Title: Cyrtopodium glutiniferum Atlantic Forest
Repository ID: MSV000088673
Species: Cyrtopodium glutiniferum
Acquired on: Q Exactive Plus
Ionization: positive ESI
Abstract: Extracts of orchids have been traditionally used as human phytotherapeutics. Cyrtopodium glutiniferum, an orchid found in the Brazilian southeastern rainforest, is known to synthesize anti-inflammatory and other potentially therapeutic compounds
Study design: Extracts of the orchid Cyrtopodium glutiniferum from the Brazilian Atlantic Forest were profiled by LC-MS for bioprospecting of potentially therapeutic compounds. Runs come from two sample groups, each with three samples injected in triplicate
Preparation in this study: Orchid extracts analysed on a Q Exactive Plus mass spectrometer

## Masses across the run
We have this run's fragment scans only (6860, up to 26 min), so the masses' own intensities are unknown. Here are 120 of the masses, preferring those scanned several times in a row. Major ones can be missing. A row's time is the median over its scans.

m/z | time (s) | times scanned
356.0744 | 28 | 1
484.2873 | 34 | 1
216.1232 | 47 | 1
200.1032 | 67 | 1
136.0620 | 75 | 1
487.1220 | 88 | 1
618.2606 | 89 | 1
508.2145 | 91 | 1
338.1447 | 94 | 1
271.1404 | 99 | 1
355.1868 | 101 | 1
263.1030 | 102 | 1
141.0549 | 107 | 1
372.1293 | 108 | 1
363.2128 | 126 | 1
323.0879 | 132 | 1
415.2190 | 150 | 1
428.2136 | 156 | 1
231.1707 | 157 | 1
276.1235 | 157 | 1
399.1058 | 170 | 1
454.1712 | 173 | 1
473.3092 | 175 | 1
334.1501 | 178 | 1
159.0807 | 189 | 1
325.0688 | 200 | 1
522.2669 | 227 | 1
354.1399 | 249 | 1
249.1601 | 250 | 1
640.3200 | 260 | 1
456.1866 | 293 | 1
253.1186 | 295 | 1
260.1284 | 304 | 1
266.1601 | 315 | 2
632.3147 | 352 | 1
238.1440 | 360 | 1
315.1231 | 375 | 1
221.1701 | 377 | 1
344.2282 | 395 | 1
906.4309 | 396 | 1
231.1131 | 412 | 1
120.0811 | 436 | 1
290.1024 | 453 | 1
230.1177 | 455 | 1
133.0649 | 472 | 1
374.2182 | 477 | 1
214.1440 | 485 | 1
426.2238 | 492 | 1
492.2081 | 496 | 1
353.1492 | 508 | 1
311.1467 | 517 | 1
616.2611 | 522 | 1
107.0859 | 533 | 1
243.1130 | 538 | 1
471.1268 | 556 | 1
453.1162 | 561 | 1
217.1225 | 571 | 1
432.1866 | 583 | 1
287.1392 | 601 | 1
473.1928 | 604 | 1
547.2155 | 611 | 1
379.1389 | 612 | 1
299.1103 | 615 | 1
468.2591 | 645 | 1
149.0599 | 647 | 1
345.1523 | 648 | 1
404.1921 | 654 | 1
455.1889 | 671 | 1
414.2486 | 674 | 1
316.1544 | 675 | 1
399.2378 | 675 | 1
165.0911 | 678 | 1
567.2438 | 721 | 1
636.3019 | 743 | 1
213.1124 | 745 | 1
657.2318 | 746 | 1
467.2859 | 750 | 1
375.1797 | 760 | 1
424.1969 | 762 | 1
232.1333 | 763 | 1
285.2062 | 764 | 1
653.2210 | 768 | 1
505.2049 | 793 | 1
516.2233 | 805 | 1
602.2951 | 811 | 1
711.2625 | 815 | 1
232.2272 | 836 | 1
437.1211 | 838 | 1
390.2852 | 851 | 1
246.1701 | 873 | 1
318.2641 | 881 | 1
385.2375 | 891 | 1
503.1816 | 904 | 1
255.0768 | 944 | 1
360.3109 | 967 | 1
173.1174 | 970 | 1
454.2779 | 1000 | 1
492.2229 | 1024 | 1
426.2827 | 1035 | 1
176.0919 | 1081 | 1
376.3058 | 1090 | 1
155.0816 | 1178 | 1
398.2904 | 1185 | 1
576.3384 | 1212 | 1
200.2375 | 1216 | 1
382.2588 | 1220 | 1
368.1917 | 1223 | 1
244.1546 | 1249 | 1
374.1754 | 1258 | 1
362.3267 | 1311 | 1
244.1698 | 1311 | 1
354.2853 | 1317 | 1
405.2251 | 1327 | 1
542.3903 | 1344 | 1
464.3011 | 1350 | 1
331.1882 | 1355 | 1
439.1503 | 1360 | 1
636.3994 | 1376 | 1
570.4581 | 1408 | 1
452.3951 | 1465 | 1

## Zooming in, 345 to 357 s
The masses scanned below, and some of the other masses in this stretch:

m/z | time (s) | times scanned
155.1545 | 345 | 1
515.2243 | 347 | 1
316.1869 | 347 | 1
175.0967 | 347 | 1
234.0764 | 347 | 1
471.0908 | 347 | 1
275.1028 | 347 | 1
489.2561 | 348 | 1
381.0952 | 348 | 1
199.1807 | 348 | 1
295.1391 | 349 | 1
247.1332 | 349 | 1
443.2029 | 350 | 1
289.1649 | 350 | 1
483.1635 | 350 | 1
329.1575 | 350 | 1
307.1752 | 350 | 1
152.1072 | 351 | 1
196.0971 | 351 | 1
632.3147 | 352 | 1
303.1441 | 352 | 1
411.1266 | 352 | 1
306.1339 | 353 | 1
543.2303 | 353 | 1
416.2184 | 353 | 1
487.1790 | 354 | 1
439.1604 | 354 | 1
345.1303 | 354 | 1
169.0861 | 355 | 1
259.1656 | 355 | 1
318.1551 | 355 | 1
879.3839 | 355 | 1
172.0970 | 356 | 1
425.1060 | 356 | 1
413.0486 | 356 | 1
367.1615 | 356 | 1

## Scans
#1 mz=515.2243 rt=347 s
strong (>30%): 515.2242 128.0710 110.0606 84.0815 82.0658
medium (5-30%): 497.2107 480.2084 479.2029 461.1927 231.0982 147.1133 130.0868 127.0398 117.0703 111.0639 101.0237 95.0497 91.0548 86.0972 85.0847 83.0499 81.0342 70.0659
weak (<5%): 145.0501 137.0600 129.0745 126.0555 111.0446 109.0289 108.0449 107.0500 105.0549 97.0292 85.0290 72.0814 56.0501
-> Formula candidates: C23H35N2O11+, score 0.80. Assuming C23H35N2O11+: fragments: 479.2029 C23H31N2O9+, 461.1927 C23H29N2O8+, 231.0982 C9H15N2O5+, 147.1133 C6H15N2O2+, 130.0868 C6H12NO2+, 128.0710 C6H10NO2+, 127.0398 C6H7O3+, 126.0555 C6H8NO2+, 117.0703 C9H9+, 110.0606 C6H8NO+, 108.0449 C6H6NO+, 101.0237 C4H5O3+, 97.0292 C5H5O2+, 95.0497 C6H7O+, 91.0548 C7H7+, 86.0972 C5H12N+, 85.0290 C4H5O2+, 84.0815 C5H10N+, 83.0499 C5H7O+, 82.0658 C5H8N+, 81.0342 C5H5O+, 72.0814 C4H10N+, 70.0659 C4H8N+.

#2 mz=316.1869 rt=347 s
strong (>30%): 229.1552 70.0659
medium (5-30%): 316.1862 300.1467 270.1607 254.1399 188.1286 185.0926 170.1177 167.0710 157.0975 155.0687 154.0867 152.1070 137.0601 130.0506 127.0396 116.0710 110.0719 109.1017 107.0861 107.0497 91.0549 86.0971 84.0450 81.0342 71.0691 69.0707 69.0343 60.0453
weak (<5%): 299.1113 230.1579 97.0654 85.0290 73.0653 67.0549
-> Ion C14H26N3O5+, likely [M+H]+ of C14H25N3O5; structure open. (p = 0.99).
Peak assignments:
  316.1862 = precursor
  254.1399 = C13H20NO4+
  229.1552 = C11H21N2O3+
  188.1286 = C9H18NO3+
  185.0926 = C8H13N2O3+
  170.1177 = C9H16NO2+
  167.0710 = C9H11O3+
  157.0975 = C7H13N2O2+
  154.0867 = C8H12NO2+
  152.1070 = C9H14NO+
  137.0601 = C8H9O2+
  130.0506 = C5H8NO3+
  127.0396 = C6H7O3+
  116.0710 = C5H10NO2+
  110.0719 = C5H8N3+
  109.1017 = C8H13+
  107.0861 = C8H11+
  107.0497 = C7H7O+
  97.0654 = C6H9O+
  91.0549 = C7H7+
  86.0971 = C5H12N+
  85.0290 = C4H5O2+
  84.0450 = C4H6NO+
  81.0342 = C5H5O+
  73.0653 = C4H9O+
  70.0659 = C4H8N+
  69.0707 = C5H9+
  69.0343 = C4H5O+
  67.0549 = C5H7+
  60.0453 = C2H6NO+

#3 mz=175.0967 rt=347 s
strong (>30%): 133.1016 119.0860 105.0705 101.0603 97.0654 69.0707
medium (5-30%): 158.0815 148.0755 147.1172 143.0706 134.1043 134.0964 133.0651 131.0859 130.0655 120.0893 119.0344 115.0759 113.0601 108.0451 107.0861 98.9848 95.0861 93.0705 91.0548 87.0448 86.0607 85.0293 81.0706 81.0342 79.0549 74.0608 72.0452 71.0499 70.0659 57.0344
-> Ion C8H15O4+, likely [M+H]+ of C8H14O4; structure open.

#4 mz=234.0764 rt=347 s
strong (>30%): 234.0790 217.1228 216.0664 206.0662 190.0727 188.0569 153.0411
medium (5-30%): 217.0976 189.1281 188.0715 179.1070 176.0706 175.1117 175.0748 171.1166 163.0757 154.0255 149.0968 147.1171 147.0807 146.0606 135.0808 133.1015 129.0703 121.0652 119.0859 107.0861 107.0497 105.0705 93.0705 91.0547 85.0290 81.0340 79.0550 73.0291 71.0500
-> The ion is C12H12NO4+. This ion alone may not settle the call.

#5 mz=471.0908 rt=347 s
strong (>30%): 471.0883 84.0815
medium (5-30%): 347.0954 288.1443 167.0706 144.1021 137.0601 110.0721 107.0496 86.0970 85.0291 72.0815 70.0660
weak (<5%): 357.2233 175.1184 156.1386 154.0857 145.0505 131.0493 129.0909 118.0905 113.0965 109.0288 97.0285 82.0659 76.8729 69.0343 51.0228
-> By mass alone: 144.1021 C7H14NO2+, 110.0721 C5H8N3+, 107.0496 C7H7O+, 86.0970 C5H12N+, 85.0291 C4H5O2+, 84.0815 C5H10N+, 72.0815 C4H10N+.

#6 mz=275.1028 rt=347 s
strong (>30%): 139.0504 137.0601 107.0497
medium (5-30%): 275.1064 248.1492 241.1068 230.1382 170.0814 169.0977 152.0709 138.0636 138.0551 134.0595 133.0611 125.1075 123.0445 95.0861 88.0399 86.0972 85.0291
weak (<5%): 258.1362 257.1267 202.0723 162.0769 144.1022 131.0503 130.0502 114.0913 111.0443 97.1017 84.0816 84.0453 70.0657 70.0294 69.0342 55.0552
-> Ion C14H15N2O4+, likely [M+H]+ of C14H14N2O4; structure open. (p = 0.93).
Peak assignments:
  275.1064 = precursor
  170.0814 = C8H12NO3+
  152.0709 = C8H10NO2+
  139.0504 = C6H7N2O2+
  138.0551 = C7H8NO2+
  137.0601 = C8H9O2+
  133.0611 = C4H9N2O3+
  123.0445 = C7H7O2+
  107.0497 = C7H7O+
  95.0861 = C7H11+
  88.0399 = C3H6NO2+
  85.0291 = C4H5O2+

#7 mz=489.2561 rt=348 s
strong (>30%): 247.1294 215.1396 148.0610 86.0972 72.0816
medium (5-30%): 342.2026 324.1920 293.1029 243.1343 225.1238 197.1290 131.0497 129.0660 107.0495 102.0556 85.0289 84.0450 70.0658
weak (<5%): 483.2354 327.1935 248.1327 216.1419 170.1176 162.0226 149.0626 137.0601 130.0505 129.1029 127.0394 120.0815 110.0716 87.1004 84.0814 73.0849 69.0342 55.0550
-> Ion C21H37N4O9+, likely [M+H]+ of C21H36N4O9; structure open. (p = 0.97).
Structure candidates for C21H36N4O9 [M+H]+, most likely first:
  CC(C)CC(NC(=O)C(N)CCC(=O)O)C(=O)NC(C(=O)NC(CCC(=O)O)C(=O)O)C(C)C (in silico) 0.06
  CCC(C)C(NC(=O)C(N)CCC(=O)O)C(=O)NC(C(=O)NC(CCC(=O)O)C(=O)O)C(C)C (in silico) 0.04
  not listed 0.90
Peak assignments:
  247.1294 = C10H19N2O5+
  243.1343 = C11H19N2O4+
  225.1238 = C11H17N2O3+
  215.1396 = C10H19N2O3+
  197.1290 = C10H17N2O2+
  170.1176 = C9H16NO2+
  148.0610 = C5H10NO4+
  131.0497 = C9H7O+
  129.0660 = C5H9N2O2+
  107.0495 = C7H7O+
  102.0556 = C4H8NO2+
  86.0972 = C5H12N+
  85.0289 = C4H5O2+
  84.0450 = C4H6NO+
  72.0816 = C4H10N+
  70.0658 = C4H8N+

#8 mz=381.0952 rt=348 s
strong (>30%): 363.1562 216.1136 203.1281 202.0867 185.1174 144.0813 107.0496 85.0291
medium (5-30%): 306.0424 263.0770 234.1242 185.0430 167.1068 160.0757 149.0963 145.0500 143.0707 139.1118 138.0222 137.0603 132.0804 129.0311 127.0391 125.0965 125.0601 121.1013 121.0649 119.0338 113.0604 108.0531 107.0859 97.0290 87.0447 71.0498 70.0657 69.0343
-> By mass alone: 149.0963 C10H13O+, 145.0500 C6H9O4+, 144.0813 C10H10N+, 143.0707 C7H11O3+, 139.1118 C9H15O+, 137.0603 C8H9O2+, 127.0391 C6H7O3+, 125.0965 C8H13O+, 125.0601 C7H9O2+, 121.1013 C9H13+, 121.0649 C8H9O+, 113.0604 C6H9O2+, 107.0859 C8H11+, 107.0496 C7H7O+, 97.0290 C5H5O2+, 87.0447 C4H7O2+, 85.0291 C4H5O2+, 71.0498 C4H7O+, 70.0657 C4H8N+, 69.0343 C4H5O+.

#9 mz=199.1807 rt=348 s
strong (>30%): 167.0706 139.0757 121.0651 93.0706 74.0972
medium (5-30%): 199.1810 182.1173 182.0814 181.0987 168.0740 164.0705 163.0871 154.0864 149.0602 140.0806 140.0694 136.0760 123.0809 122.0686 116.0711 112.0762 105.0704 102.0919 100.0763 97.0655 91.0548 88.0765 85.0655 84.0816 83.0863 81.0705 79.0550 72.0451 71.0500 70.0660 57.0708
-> The ion is C11H23N2O+. This scan alone may not settle the call.

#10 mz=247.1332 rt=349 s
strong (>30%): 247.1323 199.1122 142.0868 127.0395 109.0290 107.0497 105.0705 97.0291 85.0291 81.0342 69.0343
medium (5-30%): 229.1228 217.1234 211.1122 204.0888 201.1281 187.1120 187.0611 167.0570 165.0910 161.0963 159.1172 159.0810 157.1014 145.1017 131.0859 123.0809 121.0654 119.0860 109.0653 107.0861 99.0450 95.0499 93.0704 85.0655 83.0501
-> Precursor loses H2O to 229.1228, 2 H2O to 211.1122, CH2O2 to 201.1281, C2H4O2 to 187.1120. By mass alone: 161.0963 C11H13O+, 159.1172 C12H15+, 157.1014 C12H13+, 145.1017 C11H13+, 131.0859 C10H11+, 127.0395 C6H7O3+, 123.0809 C8H11O+, 121.0654 C8H9O+, 119.0860 C9H11+, 109.0653 C7H9O+, 109.0290 C6H5O2+, 107.0861 C8H11+, 107.0497 C7H7O+, 105.0705 C8H9+, 99.0450 C5H7O2+, 97.0291 C5H5O2+, 95.0499 C6H7O+, 93.0704 C7H9+, 85.0655 C5H9O+, 85.0291 C4H5O2+, 81.0342 C5H5O+, 69.0343 C4H5O+.

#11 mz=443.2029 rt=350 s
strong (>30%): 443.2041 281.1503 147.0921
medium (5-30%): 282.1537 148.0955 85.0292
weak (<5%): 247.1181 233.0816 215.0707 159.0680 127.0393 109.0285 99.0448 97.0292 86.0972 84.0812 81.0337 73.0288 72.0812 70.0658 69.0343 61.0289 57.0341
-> Best ion formula, uncertain: C20H31N2O9+. (p = 0.53).
Peak assignments:
  443.2041 = precursor
  281.1503 = C14H21N2O4+
  247.1181 = C11H19O6+
  147.0921 = C9H11N2+
  127.0393 = C6H7O3+
  99.0448 = C5H7O2+
  97.0292 = C5H5O2+
  85.0292 = C4H5O2+
  69.0343 = C4H5O+

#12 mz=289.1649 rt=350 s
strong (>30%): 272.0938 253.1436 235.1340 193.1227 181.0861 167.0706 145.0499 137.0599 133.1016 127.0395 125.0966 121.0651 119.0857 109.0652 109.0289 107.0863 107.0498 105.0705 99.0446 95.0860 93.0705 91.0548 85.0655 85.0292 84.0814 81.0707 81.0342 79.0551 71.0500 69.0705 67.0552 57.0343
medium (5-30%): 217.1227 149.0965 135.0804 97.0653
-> Precursor loses 2 H2O to 253.1436, 3 H2O to 235.1340. By mass alone: 145.0499 C6H9O4+, 127.0395 C6H7O3+, 125.0966 C8H13O+, 109.0652 C7H9O+, 107.0863 C8H11+, 99.0446 C5H7O2+, 97.0653 C6H9O+, 95.0860 C7H11+, 93.0705 C7H9+, 85.0655 C5H9O+, 85.0292 C4H5O2+, 84.0814 C5H10N+, 81.0707 C6H9+, 81.0342 C5H5O+, 69.0705 C5H9+.

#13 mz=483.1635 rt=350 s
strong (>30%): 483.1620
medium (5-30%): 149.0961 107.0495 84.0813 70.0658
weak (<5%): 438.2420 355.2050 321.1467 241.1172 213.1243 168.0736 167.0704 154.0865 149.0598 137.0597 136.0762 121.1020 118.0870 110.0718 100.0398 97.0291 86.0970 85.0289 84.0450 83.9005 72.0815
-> By mass alone: 154.0865 C8H12NO2+, 136.0762 C8H10NO+, 121.1020 C9H13+, 118.0870 C5H12NO2+, 110.0718 C5H8N3+, 107.0495 C7H7O+, 100.0398 C4H6NO2+, 97.0291 C5H5O2+, 86.0970 C5H12N+, 85.0289 C4H5O2+, 84.0813 C5H10N+, 84.0450 C4H6NO+, 72.0815 C4H10N+, 70.0658 C4H8N+.

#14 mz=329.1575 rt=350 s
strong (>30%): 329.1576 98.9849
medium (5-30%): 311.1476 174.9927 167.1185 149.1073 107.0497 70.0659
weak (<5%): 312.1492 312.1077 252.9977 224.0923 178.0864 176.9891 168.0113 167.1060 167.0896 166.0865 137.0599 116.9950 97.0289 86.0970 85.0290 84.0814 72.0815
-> Precursor loses H2O to 311.1476. By mass alone: 167.1185 C9H15N2O+, 107.0497 C7H7O+, 85.0290 C4H5O2+, 70.0659 C4H8N+.

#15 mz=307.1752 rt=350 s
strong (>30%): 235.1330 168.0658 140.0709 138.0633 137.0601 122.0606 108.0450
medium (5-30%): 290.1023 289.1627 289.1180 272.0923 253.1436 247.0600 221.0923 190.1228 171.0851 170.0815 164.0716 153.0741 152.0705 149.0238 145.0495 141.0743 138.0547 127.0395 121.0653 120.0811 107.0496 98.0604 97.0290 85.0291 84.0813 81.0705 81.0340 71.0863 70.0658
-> Precursor loses 3 H2O to 253.1436. By mass alone: 170.0815 C8H12NO3+, 168.0658 C8H10NO3+, 140.0709 C7H10NO2+, 122.0606 C7H8NO+, 120.0811 C8H10N+, 108.0450 C6H6NO+, 107.0496 C7H7O+, 98.0604 C5H8NO+, 97.0290 C5H5O2+, 85.0291 C4H5O2+, 84.0813 C5H10N+, 81.0705 C6H9+, 81.0340 C5H5O+, 71.0863 C5H11+, 70.0658 C4H8N+.

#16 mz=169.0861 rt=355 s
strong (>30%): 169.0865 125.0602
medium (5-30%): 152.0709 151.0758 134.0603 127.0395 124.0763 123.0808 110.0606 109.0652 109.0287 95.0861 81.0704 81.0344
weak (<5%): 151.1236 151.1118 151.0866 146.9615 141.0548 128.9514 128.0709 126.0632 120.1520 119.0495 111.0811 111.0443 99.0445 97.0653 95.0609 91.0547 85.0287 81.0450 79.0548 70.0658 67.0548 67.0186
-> Ion C9H13O3+, likely [M+H]+ of C9H12O3; structure open. (p = 0.88).
Peak assignments:
  169.0865 = precursor
  151.0758 = C9H11O2+
  127.0395 = C6H7O3+
  125.0602 = C7H9O2+
  123.0808 = C8H11O+
  119.0495 = C8H7O+
  109.0652 = C7H9O+
  109.0287 = C6H5O2+
  99.0445 = C5H7O2+
  95.0861 = C7H11+
  91.0547 = C7H7+
  85.0287 = C4H5O2+
  81.0704 = C6H9+
  81.0344 = C5H5O+
  67.0186 = C4H3O+

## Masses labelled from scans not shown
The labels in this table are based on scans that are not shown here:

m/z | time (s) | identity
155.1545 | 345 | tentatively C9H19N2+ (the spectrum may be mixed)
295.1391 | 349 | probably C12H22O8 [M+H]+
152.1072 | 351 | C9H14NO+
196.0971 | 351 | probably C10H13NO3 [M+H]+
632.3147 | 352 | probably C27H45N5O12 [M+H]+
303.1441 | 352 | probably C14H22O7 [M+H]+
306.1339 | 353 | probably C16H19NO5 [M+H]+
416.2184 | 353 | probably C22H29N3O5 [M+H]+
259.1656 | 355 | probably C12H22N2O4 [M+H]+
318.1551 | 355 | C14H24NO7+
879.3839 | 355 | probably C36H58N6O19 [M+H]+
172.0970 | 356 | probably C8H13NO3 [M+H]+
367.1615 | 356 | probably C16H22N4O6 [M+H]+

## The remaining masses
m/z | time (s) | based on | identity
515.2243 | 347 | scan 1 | unknown
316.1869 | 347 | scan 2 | probably C14H25N3O5 [M+H]+
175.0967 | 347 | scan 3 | probably C8H14O4 [M+H]+
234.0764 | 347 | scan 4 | probably C12H12NO4+
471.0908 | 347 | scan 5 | unknown
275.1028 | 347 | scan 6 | probably C14H14N2O4 [M+H]+
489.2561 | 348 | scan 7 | probably C21H36N4O9 [M+H]+
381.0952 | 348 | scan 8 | unknown
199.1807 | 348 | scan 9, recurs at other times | probably C11H23N2O+ (perhaps background, or a peak's tail)
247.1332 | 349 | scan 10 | unknown
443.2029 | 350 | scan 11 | tentatively C20H31N2O9+
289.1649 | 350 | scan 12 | unknown
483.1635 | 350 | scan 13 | unknown
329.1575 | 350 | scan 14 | unknown
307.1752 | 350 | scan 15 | unknown
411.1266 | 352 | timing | probably [M+2Na-H]+ of the molecule that gives 367.1615 (C16H22N4O6)
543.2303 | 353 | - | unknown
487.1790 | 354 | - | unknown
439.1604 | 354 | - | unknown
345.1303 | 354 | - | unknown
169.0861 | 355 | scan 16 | probably C9H12O3 [M+H]+
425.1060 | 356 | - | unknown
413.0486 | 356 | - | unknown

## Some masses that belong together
- At 356 s, 2 masses probably come from one molecule, C16H22N4O6: 367.1615 [M+H]+ and 411.1266 [M+2Na-H]+.